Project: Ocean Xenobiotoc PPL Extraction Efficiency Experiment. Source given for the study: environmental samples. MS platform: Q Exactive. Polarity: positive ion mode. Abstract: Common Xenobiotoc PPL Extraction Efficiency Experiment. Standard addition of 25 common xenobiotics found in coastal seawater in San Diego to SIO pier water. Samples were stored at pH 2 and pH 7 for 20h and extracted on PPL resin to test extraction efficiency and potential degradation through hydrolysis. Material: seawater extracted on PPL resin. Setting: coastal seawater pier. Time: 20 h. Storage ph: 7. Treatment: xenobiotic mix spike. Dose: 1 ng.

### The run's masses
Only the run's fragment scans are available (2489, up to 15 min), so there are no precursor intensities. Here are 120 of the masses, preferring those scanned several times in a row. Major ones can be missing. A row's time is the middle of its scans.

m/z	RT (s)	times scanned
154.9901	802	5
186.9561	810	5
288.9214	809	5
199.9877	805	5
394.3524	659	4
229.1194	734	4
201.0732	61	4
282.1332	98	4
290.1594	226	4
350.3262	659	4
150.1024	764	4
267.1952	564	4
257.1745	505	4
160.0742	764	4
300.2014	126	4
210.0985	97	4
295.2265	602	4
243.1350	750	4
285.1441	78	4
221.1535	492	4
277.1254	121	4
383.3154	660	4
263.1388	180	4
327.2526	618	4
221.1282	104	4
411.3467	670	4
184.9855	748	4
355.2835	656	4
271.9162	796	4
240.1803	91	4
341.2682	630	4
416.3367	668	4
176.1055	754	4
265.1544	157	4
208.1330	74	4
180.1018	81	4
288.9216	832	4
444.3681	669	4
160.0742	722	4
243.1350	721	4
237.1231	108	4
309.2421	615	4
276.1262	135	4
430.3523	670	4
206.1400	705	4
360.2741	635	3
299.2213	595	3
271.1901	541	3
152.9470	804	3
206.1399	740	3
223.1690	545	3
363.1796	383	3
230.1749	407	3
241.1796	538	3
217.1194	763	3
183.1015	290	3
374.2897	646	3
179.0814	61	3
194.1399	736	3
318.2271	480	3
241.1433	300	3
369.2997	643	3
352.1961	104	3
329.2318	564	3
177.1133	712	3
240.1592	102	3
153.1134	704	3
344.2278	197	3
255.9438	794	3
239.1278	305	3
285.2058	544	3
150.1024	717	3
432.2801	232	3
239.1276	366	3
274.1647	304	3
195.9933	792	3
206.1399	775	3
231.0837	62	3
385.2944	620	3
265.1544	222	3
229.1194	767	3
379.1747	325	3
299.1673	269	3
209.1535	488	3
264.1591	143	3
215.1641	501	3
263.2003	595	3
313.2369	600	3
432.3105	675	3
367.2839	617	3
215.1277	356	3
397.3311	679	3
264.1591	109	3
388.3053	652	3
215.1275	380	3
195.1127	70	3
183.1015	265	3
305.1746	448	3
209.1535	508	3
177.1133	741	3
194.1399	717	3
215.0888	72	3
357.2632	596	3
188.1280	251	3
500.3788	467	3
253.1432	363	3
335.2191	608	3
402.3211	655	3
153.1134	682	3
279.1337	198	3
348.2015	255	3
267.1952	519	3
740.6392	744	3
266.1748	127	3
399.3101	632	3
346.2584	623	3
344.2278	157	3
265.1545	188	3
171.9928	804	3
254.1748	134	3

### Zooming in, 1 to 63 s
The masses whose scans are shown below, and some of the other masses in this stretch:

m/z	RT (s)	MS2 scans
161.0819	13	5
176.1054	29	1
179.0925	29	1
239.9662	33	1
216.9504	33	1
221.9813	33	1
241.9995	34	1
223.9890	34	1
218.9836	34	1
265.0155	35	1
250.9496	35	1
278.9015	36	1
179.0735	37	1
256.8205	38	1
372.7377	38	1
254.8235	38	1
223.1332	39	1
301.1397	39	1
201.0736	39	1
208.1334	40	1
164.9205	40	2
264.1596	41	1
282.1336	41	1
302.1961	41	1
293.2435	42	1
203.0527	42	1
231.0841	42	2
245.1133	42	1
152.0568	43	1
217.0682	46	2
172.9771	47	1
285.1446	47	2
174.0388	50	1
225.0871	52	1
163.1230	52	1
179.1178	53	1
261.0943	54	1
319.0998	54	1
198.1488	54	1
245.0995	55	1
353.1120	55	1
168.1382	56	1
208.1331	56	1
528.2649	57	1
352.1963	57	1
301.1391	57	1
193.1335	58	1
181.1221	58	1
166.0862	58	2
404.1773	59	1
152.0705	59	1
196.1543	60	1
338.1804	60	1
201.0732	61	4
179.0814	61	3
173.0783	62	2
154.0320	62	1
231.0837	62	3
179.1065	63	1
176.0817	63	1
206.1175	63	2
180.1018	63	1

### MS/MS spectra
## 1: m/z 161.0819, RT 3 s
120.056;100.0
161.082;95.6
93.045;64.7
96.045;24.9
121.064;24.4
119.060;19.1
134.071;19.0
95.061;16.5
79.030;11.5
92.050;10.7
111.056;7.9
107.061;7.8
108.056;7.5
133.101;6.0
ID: Ion formula C8H9N4+; adduct and structure open.
Peak assignments:
  79.030 = C4H3N2+ (loss of C4H6N2)
  92.050 = C6H6N+ (loss of C2H3N3)
  93.045 = C5H5N2+ (loss of C3H4N2)
  95.061 = C5H7N2+ (loss of C3H2N2)
  107.061 = C6H7N2+ (loss of C2H2N2)
  108.056 = C5H6N3+ (loss of C3H3N)
  119.060 = C7H7N2+ (loss of CH2N2)
  120.056 = C6H6N3+ (loss of C2H3N)
  121.064 = C6H7N3+•
  134.071 = C7H8N3+ (loss of HCN)
  161.082 = C8H9N4+ precursor

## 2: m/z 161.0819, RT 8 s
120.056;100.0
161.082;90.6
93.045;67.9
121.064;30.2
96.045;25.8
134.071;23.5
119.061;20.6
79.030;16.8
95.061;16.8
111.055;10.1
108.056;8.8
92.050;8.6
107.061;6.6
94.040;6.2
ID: Ion formula C8H9N4+; adduct and structure open.
Peak assignments:
  79.030 = C4H3N2+ (loss of C4H6N2)
  92.050 = C6H6N+ (loss of C2H3N3)
  93.045 = C5H5N2+ (loss of C3H4N2)
  94.040 = C4H4N3+ (loss of C4H5N)
  95.061 = C5H7N2+ (loss of C3H2N2)
  107.061 = C6H7N2+ (loss of C2H2N2)
  108.056 = C5H6N3+ (loss of C3H3N)
  119.061 = C7H7N2+ (loss of CH2N2)
  120.056 = C6H6N3+ (loss of C2H3N)
  121.064 = C6H7N3+•
  134.071 = C7H8N3+ (loss of HCN)
  161.082 = C8H9N4+ precursor

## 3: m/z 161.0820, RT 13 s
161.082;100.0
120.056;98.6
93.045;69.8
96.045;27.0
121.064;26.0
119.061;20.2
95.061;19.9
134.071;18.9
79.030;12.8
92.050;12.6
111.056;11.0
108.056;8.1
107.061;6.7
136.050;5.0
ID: Ion formula C8H9N4+; adduct and structure open.
Peak assignments:
  79.030 = C4H3N2+ (loss of C4H6N2)
  92.050 = C6H6N+ (loss of C2H3N3)
  93.045 = C5H5N2+ (loss of C3H4N2)
  95.061 = C5H7N2+ (loss of C3H2N2)
  107.061 = C6H7N2+ (loss of C2H2N2)
  108.056 = C5H6N3+ (loss of C3H3N)
  119.061 = C7H7N2+ (loss of CH2N2)
  120.056 = C6H6N3+ (loss of C2H3N)
  121.064 = C6H7N3+•
  134.071 = C7H8N3+ (loss of HCN)
  161.082 = C8H9N4+ precursor

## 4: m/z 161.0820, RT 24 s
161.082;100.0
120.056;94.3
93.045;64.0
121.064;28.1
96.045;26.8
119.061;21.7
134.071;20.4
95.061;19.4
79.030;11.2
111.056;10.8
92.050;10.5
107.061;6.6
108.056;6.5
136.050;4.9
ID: Ion formula C8H9N4+; adduct and structure open.
Peak assignments:
  79.030 = C4H3N2+ (loss of C4H6N2)
  92.050 = C6H6N+ (loss of C2H3N3)
  93.045 = C5H5N2+ (loss of C3H4N2)
  95.061 = C5H7N2+ (loss of C3H2N2)
  107.061 = C6H7N2+ (loss of C2H2N2)
  108.056 = C5H6N3+ (loss of C3H3N)
  119.061 = C7H7N2+ (loss of CH2N2)
  120.056 = C6H6N3+ (loss of C2H3N)
  121.064 = C6H7N3+•
  134.071 = C7H8N3+ (loss of HCN)
  161.082 = C8H9N4+ precursor

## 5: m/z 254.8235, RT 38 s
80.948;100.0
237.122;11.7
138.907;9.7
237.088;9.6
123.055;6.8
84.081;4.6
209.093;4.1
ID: Reads as inorganic or metal-containing ion.

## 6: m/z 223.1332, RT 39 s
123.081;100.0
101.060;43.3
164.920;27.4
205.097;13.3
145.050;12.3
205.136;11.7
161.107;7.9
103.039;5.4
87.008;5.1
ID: Best ion formula, uncertain: C13H19O3+. This spectrum alone may not be enough to confirm it.
Peak assignments:
  87.008 = C3H3O3+ (loss of C10H16)
  101.060 = C5H9O2+ (loss of C8H10O)
  103.039 = C4H7O3+ (loss of C9H12)

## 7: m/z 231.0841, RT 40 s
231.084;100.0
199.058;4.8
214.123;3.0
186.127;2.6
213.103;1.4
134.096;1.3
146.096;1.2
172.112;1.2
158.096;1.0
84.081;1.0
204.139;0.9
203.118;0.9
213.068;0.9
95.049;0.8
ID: Losses from the precursor: CH4O to 199.058. Fragments with one fitting formula: 158.096 C11H12N+, 95.049 C6H7O+, 84.081 C5H10N+. Possible markers: 84.081 (lysine or pipecolate immonium).

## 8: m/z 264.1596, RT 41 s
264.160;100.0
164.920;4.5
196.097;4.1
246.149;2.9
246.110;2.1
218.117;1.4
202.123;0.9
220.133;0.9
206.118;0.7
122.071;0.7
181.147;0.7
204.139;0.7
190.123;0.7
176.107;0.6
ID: Best ion formula, uncertain: C15H22NO3+. Another ion of the same compound would help confirm this.
Peak assignments:
  176.107 = C11H14NO+ (loss of C4H8O2)
  190.123 = C12H16NO+ (loss of C3H6O2)
  196.097 = C10H14NO3+ (loss of C5H8)
  202.123 = C13H16NO+ (loss of C2H6O2)
  204.139 = C13H18NO+ (loss of C2H4O2)
  206.118 = C12H16NO2+ (loss of C3H6O)
  220.133 = C13H18NO2+ (loss of C2H4O)
  246.149 = C15H20NO2+ (loss of H2O)
  264.160 = C15H22NO3+ precursor

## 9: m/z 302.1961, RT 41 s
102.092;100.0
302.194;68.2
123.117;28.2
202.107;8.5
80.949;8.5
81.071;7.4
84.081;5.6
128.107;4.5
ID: Candidate ion formulas, none certain: C15H28NO5+, score 0.88. The first would be C15H27NO5 as [M+H]+. Assuming C15H28NO5+: assigned product ions: 202.107 C9H16NO4+, 128.107 C7H14NO+, 123.117 C9H15+, 102.092 C5H12NO+, 84.081 C5H10N+, 81.071 C6H9+.

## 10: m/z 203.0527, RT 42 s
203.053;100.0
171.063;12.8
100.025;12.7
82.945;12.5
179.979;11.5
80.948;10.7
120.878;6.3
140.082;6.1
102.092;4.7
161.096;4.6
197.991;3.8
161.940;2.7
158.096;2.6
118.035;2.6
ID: No annotation.

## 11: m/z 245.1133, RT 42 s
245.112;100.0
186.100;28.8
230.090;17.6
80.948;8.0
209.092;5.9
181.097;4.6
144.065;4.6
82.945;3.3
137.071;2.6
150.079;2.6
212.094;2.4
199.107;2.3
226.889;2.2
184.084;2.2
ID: Losses from the precursor: 2 H2O to 209.092, CH2O2 + H2O to 181.097. Fragments with one fitting formula: 144.065 C6H10NO3+, 137.071 C7H9N2O+.

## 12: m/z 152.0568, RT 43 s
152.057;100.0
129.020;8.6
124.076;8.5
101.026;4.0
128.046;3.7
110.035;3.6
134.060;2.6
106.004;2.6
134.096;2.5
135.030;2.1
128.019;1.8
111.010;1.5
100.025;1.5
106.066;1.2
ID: Ion formula C5H6N5O+; adduct and structure open.

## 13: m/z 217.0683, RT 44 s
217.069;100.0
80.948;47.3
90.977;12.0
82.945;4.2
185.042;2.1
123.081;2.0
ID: Reads as inorganic or metal-containing ion.

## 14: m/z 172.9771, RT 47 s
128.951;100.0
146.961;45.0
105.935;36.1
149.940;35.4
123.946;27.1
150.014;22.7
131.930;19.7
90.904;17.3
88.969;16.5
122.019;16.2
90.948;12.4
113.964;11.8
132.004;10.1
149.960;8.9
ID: Reads as inorganic or metal-containing ion.

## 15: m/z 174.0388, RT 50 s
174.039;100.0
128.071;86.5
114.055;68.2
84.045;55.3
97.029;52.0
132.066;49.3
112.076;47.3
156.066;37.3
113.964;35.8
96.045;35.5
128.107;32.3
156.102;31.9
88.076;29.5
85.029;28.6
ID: Best ion formula, uncertain: C5H5N5NaO+. Another ion of the same compound would help confirm this. Some main peaks are unassigned, so the spectrum may be mixed.

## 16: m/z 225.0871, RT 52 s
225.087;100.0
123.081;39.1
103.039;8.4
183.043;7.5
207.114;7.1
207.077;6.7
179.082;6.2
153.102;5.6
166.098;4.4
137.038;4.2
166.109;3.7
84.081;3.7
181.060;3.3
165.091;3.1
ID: Best ion formula, uncertain: C10H13N2O4+.
Peak assignments:
  84.081 = C5H10N+ (loss of C5H3NO4)
  103.039 = C4H7O3+ (loss of C6H6N2O)
  153.102 = C8H13N2O+ (loss of C2O3)
  179.082 = C9H11N2O2+ (loss of CH2O2)
  181.060 = C8H9N2O3+ (loss of C2H4O)
  207.077 = C10H11N2O3+ (loss of H2O)
  225.087 = C10H13N2O4+ precursor

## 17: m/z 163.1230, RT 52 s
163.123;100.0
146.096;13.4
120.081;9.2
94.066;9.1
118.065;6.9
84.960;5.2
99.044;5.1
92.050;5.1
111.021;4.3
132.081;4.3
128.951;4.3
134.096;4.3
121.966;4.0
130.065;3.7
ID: [M+H]+ of C10H14N2; best candidate, uncertain: Anabasine, c1cncc(C2CCCCN2)c1. Likely class: Pyridines and derivatives.
Peak assignments:
  92.050 = C6H6N+ (loss of C4H9N)
  94.066 = C6H8N+ (loss of C4H7N)
  118.065 = C8H8N+ (loss of C2H7N)
  120.081 = C8H10N+ (loss of C2H5N)
  132.081 = C9H10N+ (loss of CH5N)
  134.096 = C9H12N+ (loss of CH3N)
  146.096 = C10H12N+ (loss of NH3)
  163.123 = C10H15N2+ precursor
Candidates for C10H14N2 [M+H]+, with the chance of each:
  Anabasine, c1cncc(C2CCCCN2)c1 (0.57)
  other (0.43)

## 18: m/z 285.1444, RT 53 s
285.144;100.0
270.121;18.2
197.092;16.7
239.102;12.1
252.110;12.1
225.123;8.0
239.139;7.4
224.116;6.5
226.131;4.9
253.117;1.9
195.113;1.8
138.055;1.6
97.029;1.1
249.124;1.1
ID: Likely Palythene, CC=CNC1=C(OC)C(=NCC(=O)O)CC(O)(CO)C1 (C13H20N2O5, [M+H]+).
Peak assignments:
  97.029 = C5H5O2+ (loss of C8H16N2O3)
  138.055 = C7H8NO2+ (loss of C6H13NO3)
  195.113 = C10H15N2O2+ (loss of C3H6O3)
  197.092 = C9H13N2O3+ (loss of C4H8O2)
  224.116 = C11H16N2O3+•
  225.123 = C11H17N2O3+ (*N=C1CC(O)(CO)CC(NC=CC)=C1OC)
  226.131 = C11H18N2O3+•
  239.102 = C11H15N2O4+ (loss of C2H6O)
  239.139 = C12H19N2O3+ (loss of CH2O2)
  249.124 = C13H17N2O3+ (loss of 2 H2O)
  252.110 = C12H16N2O4+•
  270.121 = C12H18N2O5+•
  285.144 = C13H21N2O5+ precursor
Candidates for C13H20N2O5 [M+H]+, with the chance of each:
  Palythene, CC=CNC1=C(OC)C(=NCC(=O)O)CC(O)(CO)C1 (0.76)
  other (0.24)

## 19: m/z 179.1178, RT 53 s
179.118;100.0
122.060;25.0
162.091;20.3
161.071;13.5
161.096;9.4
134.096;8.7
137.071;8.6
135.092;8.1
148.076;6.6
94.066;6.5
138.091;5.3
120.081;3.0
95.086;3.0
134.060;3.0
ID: Ion formula C10H15N2O+; adduct and structure open.
Peak assignments:
  94.066 = C6H8N+ (loss of C4H7NO)
  95.086 = C7H11+ (loss of C3H4N2O)
  120.081 = C8H10N+ (loss of C2H5NO)
  122.060 = C7H8NO+ (loss of C3H7N)
  134.060 = C8H8NO+ (loss of C2H7N)
  134.096 = C9H12N+ (loss of CH3NO)
  135.092 = C8H11N2+ (loss of C2H4O)
  137.071 = C7H9N2O+ (loss of C3H6)
  138.091 = C8H12NO+ (loss of C2H3N)
  148.076 = C9H10NO+ (loss of CH5N)
  162.091 = C10H12NO+ (loss of NH3)
  179.118 = C10H15N2O+ precursor

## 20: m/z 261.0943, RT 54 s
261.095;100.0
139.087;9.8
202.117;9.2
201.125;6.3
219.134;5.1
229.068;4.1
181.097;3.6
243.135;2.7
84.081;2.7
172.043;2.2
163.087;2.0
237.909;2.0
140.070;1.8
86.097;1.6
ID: Losses from the precursor: CH4O to 229.068. Fragments with one fitting formula: 139.087 C7H11N2O+.

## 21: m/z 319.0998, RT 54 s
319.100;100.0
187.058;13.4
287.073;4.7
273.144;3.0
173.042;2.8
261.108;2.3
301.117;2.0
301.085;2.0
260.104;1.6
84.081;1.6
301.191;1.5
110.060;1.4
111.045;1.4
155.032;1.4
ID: Losses from the precursor: CH4O to 287.073, C5H8O4 to 187.058, C6H10O4 to 173.042. Fragments with one fitting formula: 111.045 C6H7O2+, 110.060 C6H8NO+, 84.081 C5H10N+.

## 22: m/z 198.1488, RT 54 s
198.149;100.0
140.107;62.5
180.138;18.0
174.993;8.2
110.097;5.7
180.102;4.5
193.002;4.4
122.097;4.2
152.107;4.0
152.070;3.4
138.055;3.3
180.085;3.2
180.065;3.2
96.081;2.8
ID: Ion formula C11H20NO2+; adduct and structure open.
Peak assignments:
  96.081 = C6H10N+ (loss of C5H10O2)
  110.097 = C7H12N+ (loss of C4H8O2)
  122.097 = C8H12N+ (loss of C3H8O2)
  140.107 = C8H14NO+ (loss of C3H6O)
  152.107 = C9H14NO+ (loss of C2H6O)
  180.138 = C11H18NO+ (loss of H2O)
  198.149 = C11H20NO2+ precursor

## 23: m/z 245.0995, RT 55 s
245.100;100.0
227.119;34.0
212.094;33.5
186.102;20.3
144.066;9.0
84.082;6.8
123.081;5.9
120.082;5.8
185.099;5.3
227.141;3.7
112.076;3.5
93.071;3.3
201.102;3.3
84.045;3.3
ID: Fragments with one fitting formula: 112.076 C6H10NO+.

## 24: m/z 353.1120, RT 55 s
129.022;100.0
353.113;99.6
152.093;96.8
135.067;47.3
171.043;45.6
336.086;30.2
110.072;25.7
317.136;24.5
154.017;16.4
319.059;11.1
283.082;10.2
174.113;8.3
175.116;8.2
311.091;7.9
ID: Candidate ion formulas, none certain: C14H18ClN6O3+, score 0.18; C18H14N6NaO+, score 0.12. Losses from the precursor: NH3 to 336.086, HCl to 317.136. Fragments with one fitting formula: 174.113 C8H16NO3+, 152.093 C6H10N5+, 135.067 C6H7N4+, 110.072 C5H8N3+. Possible markers: 110.072 (histidine immonium).

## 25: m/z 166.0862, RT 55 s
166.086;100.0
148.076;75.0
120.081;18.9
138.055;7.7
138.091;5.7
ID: Ion formula C9H12NO2+; adduct and structure open.
Peak assignments:
  120.081 = C8H10N+ (loss of CH2O2)
  138.055 = C7H8NO2+ (loss of C2H4)
  138.091 = C8H12NO+ (loss of CO)
  148.076 = C9H10NO+ (loss of H2O)
  166.086 = C9H12NO2+ precursor

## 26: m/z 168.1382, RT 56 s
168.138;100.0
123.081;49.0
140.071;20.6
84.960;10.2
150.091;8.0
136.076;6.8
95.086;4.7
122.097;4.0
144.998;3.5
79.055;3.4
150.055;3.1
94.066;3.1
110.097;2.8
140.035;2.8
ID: Ion formula C10H18NO+; adduct and structure open.
Peak assignments:
  79.055 = C6H7+ (loss of C4H11NO)
  94.066 = C6H8N+ (loss of C4H10O)
  95.086 = C7H11+ (loss of C3H7NO)
  110.097 = C7H12N+ (loss of C3H6O)
  122.097 = C8H12N+ (loss of C2H6O)
  168.138 = C10H18NO+ precursor

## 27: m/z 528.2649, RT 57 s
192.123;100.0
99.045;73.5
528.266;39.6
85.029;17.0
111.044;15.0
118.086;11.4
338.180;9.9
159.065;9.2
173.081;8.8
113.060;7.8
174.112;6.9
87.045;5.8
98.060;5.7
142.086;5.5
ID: Ion C22H42NO13+, likely [M+H]+ of C22H41NO13; structure open.
Peak assignments:
  85.029 = C4H5O2+
  87.045 = C4H7O2+
  98.060 = C5H8NO+
  99.045 = C5H7O2+
  111.044 = C6H7O2+
  113.060 = C6H9O2+
  118.086 = C5H12NO2+
  142.086 = C7H12NO2+
  159.065 = C7H11O4+
  173.081 = C8H13O4+
  174.112 = C8H16NO3+
  192.123 = C8H18NO4+
  528.266 = C22H42NO13+ precursor

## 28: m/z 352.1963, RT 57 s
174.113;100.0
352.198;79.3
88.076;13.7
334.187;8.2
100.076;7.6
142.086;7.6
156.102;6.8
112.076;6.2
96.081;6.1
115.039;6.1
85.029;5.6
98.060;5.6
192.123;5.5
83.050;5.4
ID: Ion formula C15H30NO8+; adduct and structure open. Likely class: Organooxygen compounds.
Peak assignments:
  83.050 = C5H7O+
  85.029 = C4H5O2+
  88.076 = C4H10NO+
  96.081 = C6H10N+
  98.060 = C5H8NO+
  100.076 = C5H10NO+
  112.076 = C6H10NO+
  115.039 = C5H7O3+
  142.086 = C7H12NO2+
  156.102 = C8H14NO2+ (loss of C7H16O6)
  174.113 = C8H16NO3+ (loss of C7H14O5)
  192.123 = C8H18NO4+ (loss of C7H12O4)
  334.187 = C15H28NO7+ (loss of H2O)
  352.198 = C15H30NO8+ precursor

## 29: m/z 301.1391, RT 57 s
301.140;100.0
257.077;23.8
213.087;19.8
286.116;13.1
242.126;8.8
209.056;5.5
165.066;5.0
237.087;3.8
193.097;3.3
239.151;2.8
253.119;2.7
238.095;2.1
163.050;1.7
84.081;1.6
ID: Ion C13H21N2O6+, likely [M+H]+ of C13H20N2O6; structure open. Likely class: Carboxylic acids and derivatives.
Peak assignments:
  84.081 = C5H10N+
  163.050 = C8H7N2O2+
  165.066 = C8H9N2O2+ (loss of C5H12O4)
  193.097 = C10H13N2O2+ (loss of C3H8O4)
  213.087 = C9H13N2O4+ (loss of C4H8O2)
  237.087 = C11H13N2O4+
  242.126 = C11H18N2O4+•
  253.119 = C12H17N2O4+ (loss of CH4O2)
  257.077 = C10H13N2O6+ (loss of C3H8)
  286.116 = C12H18N2O6+•
  301.140 = C13H21N2O6+ precursor

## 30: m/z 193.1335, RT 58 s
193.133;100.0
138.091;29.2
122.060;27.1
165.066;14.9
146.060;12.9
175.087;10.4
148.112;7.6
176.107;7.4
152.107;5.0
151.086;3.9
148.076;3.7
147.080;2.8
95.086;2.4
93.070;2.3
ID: Ion formula C11H17N2O+; adduct and structure open.
Peak assignments:
  93.070 = C7H9+ (loss of C4H8N2O)
  95.086 = C7H11+ (loss of C4H6N2O)
  122.060 = C7H8NO+ (loss of C4H9N)
  138.091 = C8H12NO+ (loss of C3H5N)
  147.080 = C10H11O+ (loss of CH6N2)
  148.076 = C9H10NO+ (loss of C2H7N)
  148.112 = C10H14N+ (loss of CH3NO)
  151.086 = C8H11N2O+ (loss of C3H6)
  152.107 = C9H14NO+ (loss of C2H3N)
  176.107 = C11H14NO+ (loss of NH3)
  193.133 = C11H17N2O+ precursor

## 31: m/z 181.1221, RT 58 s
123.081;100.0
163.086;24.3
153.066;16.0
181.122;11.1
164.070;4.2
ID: Ion formula C11H17O2+; adduct and structure open. Another ion of the same compound would help confirm this.

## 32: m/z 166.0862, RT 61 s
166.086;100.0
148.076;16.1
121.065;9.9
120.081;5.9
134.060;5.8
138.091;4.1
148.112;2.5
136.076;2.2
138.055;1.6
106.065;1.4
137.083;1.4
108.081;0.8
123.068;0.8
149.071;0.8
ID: Ion formula C9H12NO2+; adduct and structure open.
Peak assignments:
  106.065 = C7H8N+ (loss of C2H4O2)
  108.081 = C7H10N+ (loss of C2H2O2)
  120.081 = C8H10N+ (loss of CH2O2)
  121.065 = C8H9O+ (loss of CH3NO)
  134.060 = C8H8NO+ (loss of CH4O)
  136.076 = C8H10NO+ (loss of CH2O)
  138.055 = C7H8NO2+ (loss of C2H4)
  138.091 = C8H12NO+ (loss of CO)
  148.076 = C9H10NO+ (loss of H2O)
  166.086 = C9H12NO2+ precursor

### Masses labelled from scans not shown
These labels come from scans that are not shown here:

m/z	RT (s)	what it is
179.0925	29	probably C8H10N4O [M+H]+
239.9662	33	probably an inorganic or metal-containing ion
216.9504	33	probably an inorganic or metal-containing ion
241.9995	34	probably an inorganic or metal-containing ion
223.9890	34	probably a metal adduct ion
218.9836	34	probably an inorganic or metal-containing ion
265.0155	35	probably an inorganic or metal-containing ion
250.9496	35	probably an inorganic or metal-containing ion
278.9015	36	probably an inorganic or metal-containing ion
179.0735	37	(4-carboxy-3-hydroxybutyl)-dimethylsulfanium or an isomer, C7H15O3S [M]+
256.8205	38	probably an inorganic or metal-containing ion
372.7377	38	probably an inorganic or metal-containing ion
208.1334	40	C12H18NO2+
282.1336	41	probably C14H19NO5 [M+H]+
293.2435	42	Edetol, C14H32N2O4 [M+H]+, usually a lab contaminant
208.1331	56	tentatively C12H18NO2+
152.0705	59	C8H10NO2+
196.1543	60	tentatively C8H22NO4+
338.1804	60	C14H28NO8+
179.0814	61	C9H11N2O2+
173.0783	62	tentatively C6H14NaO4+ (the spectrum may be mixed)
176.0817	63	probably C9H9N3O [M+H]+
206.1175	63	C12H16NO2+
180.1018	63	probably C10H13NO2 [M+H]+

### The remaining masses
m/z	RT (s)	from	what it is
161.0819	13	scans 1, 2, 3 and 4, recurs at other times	C8H9N4+ (perhaps background, or a peak's tail)
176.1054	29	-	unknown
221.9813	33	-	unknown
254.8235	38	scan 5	probably an inorganic or metal-containing ion
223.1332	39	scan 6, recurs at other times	tentatively C13H19O3+ (perhaps background, or a peak's tail)
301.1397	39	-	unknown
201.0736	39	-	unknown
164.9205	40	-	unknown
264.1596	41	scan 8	tentatively C15H22NO3+
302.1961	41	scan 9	unknown
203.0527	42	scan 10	unknown
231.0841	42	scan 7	unknown
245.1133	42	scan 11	unknown
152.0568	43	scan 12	probably C5H6N5O+
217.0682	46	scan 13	probably an inorganic or metal-containing ion
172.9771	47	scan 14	probably an inorganic or metal-containing ion
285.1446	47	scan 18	likely Palythene, C13H20N2O5 [M+H]+
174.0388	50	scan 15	tentatively C5H5N5NaO+ (the spectrum may be mixed)
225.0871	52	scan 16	tentatively C10H13N2O4+
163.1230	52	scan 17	tentatively Anabasine, C10H14N2 [M+H]+
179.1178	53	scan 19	C10H15N2O+
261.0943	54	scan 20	unknown
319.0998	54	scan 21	unknown
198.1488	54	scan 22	C11H20NO2+
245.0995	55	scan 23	unknown
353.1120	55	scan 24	unknown
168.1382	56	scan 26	C10H18NO+
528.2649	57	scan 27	probably C22H41NO13 [M+H]+
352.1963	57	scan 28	C15H30NO8+
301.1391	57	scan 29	probably C13H20N2O6 [M+H]+
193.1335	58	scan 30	C11H17N2O+
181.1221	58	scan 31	probably C11H17O2+
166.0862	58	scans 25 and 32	C9H12NO2+
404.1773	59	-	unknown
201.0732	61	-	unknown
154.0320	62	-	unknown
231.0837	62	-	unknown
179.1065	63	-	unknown